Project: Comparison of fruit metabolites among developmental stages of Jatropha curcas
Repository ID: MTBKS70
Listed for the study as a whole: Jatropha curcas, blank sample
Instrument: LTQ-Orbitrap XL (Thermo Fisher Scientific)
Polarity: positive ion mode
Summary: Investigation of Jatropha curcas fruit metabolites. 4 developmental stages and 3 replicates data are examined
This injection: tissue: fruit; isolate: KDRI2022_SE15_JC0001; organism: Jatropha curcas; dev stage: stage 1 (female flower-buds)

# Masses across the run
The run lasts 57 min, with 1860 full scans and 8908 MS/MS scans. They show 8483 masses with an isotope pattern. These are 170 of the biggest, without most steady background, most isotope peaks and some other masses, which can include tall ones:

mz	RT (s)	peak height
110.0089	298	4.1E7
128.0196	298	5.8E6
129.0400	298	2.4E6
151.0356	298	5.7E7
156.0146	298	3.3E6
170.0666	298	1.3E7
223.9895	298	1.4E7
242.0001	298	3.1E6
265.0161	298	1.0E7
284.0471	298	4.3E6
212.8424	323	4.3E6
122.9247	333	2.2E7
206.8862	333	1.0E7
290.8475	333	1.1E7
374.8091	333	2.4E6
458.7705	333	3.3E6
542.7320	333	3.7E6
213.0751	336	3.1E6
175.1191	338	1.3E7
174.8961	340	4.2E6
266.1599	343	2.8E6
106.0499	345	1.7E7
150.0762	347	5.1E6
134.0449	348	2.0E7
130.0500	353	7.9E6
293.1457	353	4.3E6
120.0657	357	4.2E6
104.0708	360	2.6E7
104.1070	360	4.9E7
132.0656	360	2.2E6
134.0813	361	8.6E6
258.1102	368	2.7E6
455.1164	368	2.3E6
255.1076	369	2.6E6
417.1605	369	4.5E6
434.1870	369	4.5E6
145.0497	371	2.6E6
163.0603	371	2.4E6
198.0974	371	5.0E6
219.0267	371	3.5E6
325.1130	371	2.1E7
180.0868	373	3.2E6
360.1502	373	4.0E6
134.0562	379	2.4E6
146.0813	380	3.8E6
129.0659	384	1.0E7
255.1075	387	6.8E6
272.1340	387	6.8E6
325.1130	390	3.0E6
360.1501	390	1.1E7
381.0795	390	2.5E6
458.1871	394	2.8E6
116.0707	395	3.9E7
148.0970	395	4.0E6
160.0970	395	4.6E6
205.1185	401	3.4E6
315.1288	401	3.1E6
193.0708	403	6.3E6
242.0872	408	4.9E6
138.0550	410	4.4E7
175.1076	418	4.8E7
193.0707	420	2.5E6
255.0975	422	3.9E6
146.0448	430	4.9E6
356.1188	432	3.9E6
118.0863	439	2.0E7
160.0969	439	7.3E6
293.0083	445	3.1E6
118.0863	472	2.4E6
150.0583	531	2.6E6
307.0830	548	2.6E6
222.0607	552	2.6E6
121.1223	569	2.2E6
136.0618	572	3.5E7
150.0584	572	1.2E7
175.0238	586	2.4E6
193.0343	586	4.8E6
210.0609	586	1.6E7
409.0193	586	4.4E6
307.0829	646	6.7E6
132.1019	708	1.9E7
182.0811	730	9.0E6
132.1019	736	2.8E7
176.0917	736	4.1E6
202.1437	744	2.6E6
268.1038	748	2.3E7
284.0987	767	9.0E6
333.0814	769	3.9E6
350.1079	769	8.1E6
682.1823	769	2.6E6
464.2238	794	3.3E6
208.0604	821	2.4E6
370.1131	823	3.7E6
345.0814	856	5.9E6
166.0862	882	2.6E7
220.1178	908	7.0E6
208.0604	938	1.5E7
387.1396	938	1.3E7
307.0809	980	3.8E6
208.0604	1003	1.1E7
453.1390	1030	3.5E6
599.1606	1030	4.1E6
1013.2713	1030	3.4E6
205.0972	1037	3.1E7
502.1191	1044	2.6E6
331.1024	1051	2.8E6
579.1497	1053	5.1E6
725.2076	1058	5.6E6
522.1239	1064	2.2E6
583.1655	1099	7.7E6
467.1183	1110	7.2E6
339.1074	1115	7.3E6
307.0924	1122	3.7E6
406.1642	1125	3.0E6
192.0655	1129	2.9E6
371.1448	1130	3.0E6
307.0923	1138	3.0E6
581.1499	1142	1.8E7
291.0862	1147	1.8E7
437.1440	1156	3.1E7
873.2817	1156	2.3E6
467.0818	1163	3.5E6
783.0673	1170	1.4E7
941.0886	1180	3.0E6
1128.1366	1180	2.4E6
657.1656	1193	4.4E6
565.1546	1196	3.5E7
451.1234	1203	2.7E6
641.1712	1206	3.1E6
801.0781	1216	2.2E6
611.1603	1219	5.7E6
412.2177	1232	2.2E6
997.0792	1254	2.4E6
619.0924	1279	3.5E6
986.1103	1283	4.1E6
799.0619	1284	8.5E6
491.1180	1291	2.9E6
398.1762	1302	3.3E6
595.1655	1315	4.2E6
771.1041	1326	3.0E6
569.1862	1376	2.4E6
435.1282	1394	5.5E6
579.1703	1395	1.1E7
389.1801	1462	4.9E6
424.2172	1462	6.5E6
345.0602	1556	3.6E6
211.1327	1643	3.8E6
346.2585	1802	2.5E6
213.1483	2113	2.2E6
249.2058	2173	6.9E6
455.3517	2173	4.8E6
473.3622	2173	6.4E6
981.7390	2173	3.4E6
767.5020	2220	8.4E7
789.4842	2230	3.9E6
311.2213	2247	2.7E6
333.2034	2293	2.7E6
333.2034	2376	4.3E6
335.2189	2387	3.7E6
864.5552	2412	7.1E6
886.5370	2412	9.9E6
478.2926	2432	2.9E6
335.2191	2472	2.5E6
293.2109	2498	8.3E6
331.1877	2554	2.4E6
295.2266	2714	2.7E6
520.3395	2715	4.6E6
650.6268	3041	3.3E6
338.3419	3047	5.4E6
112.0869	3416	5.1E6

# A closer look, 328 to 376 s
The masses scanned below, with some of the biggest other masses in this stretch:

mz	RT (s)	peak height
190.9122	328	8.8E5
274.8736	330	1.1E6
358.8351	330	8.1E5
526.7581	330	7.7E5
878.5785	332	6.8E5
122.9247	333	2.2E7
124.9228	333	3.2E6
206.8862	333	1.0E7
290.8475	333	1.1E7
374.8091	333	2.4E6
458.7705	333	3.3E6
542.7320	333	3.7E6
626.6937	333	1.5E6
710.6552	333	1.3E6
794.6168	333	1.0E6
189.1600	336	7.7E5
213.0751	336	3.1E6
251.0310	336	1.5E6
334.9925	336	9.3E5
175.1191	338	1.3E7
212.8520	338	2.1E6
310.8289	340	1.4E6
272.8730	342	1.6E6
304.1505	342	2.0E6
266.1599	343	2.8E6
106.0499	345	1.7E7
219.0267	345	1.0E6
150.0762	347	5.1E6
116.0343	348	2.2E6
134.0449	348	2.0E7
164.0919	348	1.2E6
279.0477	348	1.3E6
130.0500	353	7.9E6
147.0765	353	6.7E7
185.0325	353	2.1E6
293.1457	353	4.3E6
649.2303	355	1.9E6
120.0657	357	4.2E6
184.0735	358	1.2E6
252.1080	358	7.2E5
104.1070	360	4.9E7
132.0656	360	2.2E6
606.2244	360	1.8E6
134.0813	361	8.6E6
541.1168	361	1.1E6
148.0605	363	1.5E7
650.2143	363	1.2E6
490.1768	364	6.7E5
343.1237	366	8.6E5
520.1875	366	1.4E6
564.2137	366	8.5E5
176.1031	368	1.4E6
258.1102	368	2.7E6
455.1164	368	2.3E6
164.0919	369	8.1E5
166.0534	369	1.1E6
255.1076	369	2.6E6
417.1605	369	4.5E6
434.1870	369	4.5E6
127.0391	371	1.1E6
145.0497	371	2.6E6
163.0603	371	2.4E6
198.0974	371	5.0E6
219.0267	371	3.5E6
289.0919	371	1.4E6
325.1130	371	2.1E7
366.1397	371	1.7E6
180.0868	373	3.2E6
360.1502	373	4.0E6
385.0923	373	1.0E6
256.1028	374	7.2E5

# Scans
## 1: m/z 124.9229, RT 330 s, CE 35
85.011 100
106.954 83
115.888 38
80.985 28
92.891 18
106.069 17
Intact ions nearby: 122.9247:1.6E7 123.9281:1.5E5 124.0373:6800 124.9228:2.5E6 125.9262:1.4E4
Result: Reads as inorganic or metal-containing ion. Confidence 0.65.

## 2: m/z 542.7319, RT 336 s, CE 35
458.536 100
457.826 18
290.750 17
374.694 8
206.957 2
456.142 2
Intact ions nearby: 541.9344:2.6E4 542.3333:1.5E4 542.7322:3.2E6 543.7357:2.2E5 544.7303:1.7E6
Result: Reads as inorganic or metal-containing ion. Confidence 0.65.

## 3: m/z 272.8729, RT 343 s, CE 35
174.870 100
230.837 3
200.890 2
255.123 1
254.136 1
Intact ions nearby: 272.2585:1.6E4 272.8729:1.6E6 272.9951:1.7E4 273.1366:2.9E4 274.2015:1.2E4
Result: Reads as inorganic or metal-containing ion. Confidence 0.65.

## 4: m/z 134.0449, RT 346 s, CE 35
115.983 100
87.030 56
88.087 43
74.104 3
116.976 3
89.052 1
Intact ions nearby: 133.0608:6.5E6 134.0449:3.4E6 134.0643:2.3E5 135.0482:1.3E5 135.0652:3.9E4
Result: Tentative composition C4H8NO4+. This scan alone may not settle the call. Much of the strong signal is not assigned to this ion.

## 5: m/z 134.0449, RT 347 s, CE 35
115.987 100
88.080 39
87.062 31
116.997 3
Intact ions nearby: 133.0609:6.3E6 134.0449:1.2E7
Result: Tentative composition C4H8NO4+. This scan alone may not settle the call. Much of the strong signal is not assigned to this ion.

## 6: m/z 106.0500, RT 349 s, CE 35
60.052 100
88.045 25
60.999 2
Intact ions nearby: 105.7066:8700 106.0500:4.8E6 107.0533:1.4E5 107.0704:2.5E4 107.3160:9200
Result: Tentative composition C3H8NO3+. This scan alone may not settle the call. Much of the strong signal is not assigned to this ion.

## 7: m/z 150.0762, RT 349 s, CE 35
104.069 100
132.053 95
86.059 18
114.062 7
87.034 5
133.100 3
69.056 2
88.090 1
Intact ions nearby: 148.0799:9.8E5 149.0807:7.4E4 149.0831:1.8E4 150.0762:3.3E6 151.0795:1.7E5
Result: Tentative composition C5H12NO4+.

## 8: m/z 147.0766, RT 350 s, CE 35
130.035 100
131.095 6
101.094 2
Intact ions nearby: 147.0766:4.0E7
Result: Tentative composition C5H11N2O3+. This scan alone may not settle the call. Much of the strong signal is not assigned to this ion.

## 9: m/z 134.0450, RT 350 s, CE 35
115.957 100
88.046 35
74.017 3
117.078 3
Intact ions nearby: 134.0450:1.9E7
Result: Tentative composition C4H8NO4+. This scan alone may not settle the call. Much of the strong signal is not assigned to this ion.

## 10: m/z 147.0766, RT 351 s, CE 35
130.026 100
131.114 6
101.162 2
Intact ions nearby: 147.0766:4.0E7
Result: Tentative composition C5H11N2O3+. This ion alone may not settle the call. Much of the strong signal is not assigned to this ion.

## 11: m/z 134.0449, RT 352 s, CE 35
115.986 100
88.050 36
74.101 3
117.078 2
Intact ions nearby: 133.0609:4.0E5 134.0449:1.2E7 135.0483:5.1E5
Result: Tentative composition C4H8NO4+. This scan alone may not settle the call. Much of the strong signal is not assigned to this ion.

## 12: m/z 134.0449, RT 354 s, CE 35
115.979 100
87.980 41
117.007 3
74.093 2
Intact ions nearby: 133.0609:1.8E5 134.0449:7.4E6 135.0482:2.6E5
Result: Tentative composition C4H8NO4+. This scan alone may not settle the call. Much of the strong signal is not assigned to this ion.

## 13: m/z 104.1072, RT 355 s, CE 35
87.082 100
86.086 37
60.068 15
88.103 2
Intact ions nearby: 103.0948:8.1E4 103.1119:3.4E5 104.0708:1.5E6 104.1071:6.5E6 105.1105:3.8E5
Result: Tentative composition C5H14NO+. This scan alone may not settle the call.

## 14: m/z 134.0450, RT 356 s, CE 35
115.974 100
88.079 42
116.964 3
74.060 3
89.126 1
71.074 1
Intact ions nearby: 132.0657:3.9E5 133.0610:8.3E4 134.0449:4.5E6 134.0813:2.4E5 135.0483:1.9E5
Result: Tentative composition C4H8NO4+. This scan alone may not settle the call. Much of the strong signal is not assigned to this ion.

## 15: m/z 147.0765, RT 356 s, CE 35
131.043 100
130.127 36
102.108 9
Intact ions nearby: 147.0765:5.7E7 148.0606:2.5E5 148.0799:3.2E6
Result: Tentative composition C5H11N2O3+. This scan alone may not settle the call. Much of the strong signal is not assigned to this ion.

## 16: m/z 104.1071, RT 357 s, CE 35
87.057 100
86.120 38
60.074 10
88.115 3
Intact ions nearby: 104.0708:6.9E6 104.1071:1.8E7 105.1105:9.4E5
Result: Tentative composition C5H14NO+. This scan alone may not settle the call. Much of the strong signal is not assigned to this ion.

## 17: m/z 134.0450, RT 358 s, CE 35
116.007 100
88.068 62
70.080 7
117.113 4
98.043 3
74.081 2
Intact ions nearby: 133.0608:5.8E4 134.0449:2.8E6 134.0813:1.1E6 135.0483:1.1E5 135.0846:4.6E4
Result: Tentative composition C4H8NO4+. This scan alone may not settle the call. Much of the strong signal is not assigned to this ion.

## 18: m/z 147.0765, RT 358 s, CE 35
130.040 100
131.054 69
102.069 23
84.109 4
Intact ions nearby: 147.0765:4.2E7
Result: Tentative composition C5H11N2O3+. This scan alone may not settle the call. Much of the strong signal is not assigned to this ion.

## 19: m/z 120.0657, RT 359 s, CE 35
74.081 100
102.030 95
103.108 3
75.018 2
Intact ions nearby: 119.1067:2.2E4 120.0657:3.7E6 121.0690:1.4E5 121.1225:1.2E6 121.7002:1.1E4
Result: Tentative composition C4H10NO3+. This scan alone may not settle the call. Much of the strong signal is not assigned to this ion.

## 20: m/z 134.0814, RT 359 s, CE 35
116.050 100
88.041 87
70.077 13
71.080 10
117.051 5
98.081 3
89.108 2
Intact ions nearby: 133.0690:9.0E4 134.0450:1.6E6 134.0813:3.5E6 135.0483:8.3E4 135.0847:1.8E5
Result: Tentative composition C5H12NO3+. This scan alone may not settle the call. Much of the strong signal is not assigned to this ion.

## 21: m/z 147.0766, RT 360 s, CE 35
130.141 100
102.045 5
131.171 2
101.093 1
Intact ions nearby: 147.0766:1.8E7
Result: Tentative composition C5H11N2O3+. This scan alone may not settle the call. Much of the strong signal is not assigned to this ion.

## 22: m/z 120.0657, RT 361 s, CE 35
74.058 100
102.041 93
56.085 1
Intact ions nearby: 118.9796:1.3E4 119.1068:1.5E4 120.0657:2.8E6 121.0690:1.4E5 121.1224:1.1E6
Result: Tentative composition C4H10NO3+.

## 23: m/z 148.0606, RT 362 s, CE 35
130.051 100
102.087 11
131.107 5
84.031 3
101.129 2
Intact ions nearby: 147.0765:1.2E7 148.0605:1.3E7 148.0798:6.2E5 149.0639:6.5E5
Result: Tentative composition C5H10NO4+. Confidence 0.68.
Structure candidates for C5H9NO4 [M+H]+, most likely first:
- glutamic acid, NC(CCC(=O)O)C(=O)O 0.26
- other 0.74
Peak formulas, by exact mass:
- 130.051 C5H8NO3+ (H2O lost)

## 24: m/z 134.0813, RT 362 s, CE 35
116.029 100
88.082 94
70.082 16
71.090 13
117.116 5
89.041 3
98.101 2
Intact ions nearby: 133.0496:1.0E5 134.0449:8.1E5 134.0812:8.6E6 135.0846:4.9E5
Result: Tentative composition C5H12NO3+. This scan alone may not settle the call. Much of the strong signal is not assigned to this ion.

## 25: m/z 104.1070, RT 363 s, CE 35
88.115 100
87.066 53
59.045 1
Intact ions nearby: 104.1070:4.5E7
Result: Ion formula C5H14NO+; adduct and structure open. This scan alone may not settle the call. Much of the strong signal is not assigned to this ion.

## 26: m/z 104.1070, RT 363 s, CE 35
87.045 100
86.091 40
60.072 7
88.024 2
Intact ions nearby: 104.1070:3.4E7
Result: Ion formula C5H14NO+; adduct and structure open. This scan alone may not settle the call. Much of the strong signal is not assigned to this ion.

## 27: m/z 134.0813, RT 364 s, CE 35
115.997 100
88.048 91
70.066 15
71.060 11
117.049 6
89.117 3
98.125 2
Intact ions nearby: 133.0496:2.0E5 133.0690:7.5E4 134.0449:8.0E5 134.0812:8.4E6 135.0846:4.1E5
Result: Tentative composition C5H12NO3+. Much of the strong signal is not assigned to this ion.

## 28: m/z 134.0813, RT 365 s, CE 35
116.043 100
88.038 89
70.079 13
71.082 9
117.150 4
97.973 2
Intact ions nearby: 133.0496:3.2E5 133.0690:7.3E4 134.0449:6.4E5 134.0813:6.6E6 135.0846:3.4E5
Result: Tentative composition C5H12NO3+. This scan alone may not settle the call. Much of the strong signal is not assigned to this ion.

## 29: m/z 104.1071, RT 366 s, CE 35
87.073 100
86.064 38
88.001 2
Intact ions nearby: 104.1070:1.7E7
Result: Tentative composition C5H14NO+. This scan alone may not settle the call. Much of the strong signal is not assigned to this ion.

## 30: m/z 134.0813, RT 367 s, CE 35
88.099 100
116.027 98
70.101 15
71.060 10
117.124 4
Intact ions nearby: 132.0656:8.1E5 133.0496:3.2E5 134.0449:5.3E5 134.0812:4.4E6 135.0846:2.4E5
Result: Tentative composition C5H12NO3+. This scan alone may not settle the call. Much of the strong signal is not assigned to this ion.

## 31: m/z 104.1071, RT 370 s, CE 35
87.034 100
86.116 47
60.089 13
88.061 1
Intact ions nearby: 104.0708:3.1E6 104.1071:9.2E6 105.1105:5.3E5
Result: Tentative composition C5H14NO+. This scan alone may not settle the call. Much of the strong signal is not assigned to this ion.

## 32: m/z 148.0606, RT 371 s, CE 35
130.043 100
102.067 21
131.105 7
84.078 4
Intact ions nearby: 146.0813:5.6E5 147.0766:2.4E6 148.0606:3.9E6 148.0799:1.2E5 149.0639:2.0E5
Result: Ion formula C5H10NO4+; adduct and structure open. This scan alone may not settle the call. Much of the strong signal is not assigned to this ion.

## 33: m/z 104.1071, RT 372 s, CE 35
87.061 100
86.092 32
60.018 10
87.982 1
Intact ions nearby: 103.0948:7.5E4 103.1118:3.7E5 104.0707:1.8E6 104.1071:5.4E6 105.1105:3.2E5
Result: Tentative composition C5H14NO+. This scan alone may not settle the call. Much of the strong signal is not assigned to this ion.

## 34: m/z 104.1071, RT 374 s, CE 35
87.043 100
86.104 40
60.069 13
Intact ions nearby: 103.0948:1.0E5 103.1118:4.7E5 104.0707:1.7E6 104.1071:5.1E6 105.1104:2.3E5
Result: Ion formula C5H14NO+; adduct and structure open. This scan alone may not settle the call. Much of the strong signal is not assigned to this ion.

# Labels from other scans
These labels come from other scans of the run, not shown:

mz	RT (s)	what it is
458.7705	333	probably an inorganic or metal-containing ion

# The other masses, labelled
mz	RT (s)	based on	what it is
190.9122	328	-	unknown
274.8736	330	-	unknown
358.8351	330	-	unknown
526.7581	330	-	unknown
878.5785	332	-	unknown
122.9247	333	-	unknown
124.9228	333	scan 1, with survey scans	probably an isotope peak of 122.9247
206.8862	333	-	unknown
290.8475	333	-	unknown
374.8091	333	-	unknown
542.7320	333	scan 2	probably an inorganic or metal-containing ion
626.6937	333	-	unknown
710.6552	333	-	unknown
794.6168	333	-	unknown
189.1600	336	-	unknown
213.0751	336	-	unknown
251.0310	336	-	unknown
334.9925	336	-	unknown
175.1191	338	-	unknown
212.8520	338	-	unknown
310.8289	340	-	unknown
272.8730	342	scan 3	probably an inorganic or metal-containing ion
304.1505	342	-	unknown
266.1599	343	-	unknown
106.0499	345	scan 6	tentatively C3H8NO3+ (the spectrum may be mixed)
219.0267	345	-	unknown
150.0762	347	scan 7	tentatively C5H12NO4+
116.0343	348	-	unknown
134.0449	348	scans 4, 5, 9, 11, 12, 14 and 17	tentatively C4H8NO4+ (the spectrum may be mixed)
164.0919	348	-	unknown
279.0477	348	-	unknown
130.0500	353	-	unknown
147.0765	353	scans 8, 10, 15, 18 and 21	tentatively C5H11N2O3+ (the spectrum may be mixed), which with 185.0325 and 293.1457 fits [M+H]+ of C5H10N2O3
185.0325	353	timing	probably [M+K]+ of the molecule that gives 147.0765 (tentatively C5H10N2O3)
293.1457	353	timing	probably [2M+H]+ of the molecule that gives 147.0765 (tentatively C5H10N2O3)
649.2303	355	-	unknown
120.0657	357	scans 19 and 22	tentatively C4H10NO3+ (the spectrum may be mixed)
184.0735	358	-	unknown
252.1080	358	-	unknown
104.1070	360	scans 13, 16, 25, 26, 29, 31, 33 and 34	tentatively C5H14NO+
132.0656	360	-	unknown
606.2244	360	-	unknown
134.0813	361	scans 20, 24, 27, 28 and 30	tentatively C5H12NO3+ (the spectrum may be mixed)
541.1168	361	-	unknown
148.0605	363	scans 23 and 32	tentatively C5H10NO4+
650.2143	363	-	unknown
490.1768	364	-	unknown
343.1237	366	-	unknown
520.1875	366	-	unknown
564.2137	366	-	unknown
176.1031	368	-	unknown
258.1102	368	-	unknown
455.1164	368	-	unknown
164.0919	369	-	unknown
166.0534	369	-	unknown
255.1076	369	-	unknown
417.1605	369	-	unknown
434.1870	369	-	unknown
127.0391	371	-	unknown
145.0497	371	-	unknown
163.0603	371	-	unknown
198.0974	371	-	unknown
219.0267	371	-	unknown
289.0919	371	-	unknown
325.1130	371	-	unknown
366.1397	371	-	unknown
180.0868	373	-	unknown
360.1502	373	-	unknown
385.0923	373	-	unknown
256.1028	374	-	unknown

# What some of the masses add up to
- At 353 s, 3 masses probably come from one molecule, C5H10N2O3: 147.0765 [M+H]+, 185.0325 [M+K]+ and 293.1457 [2M+H]+.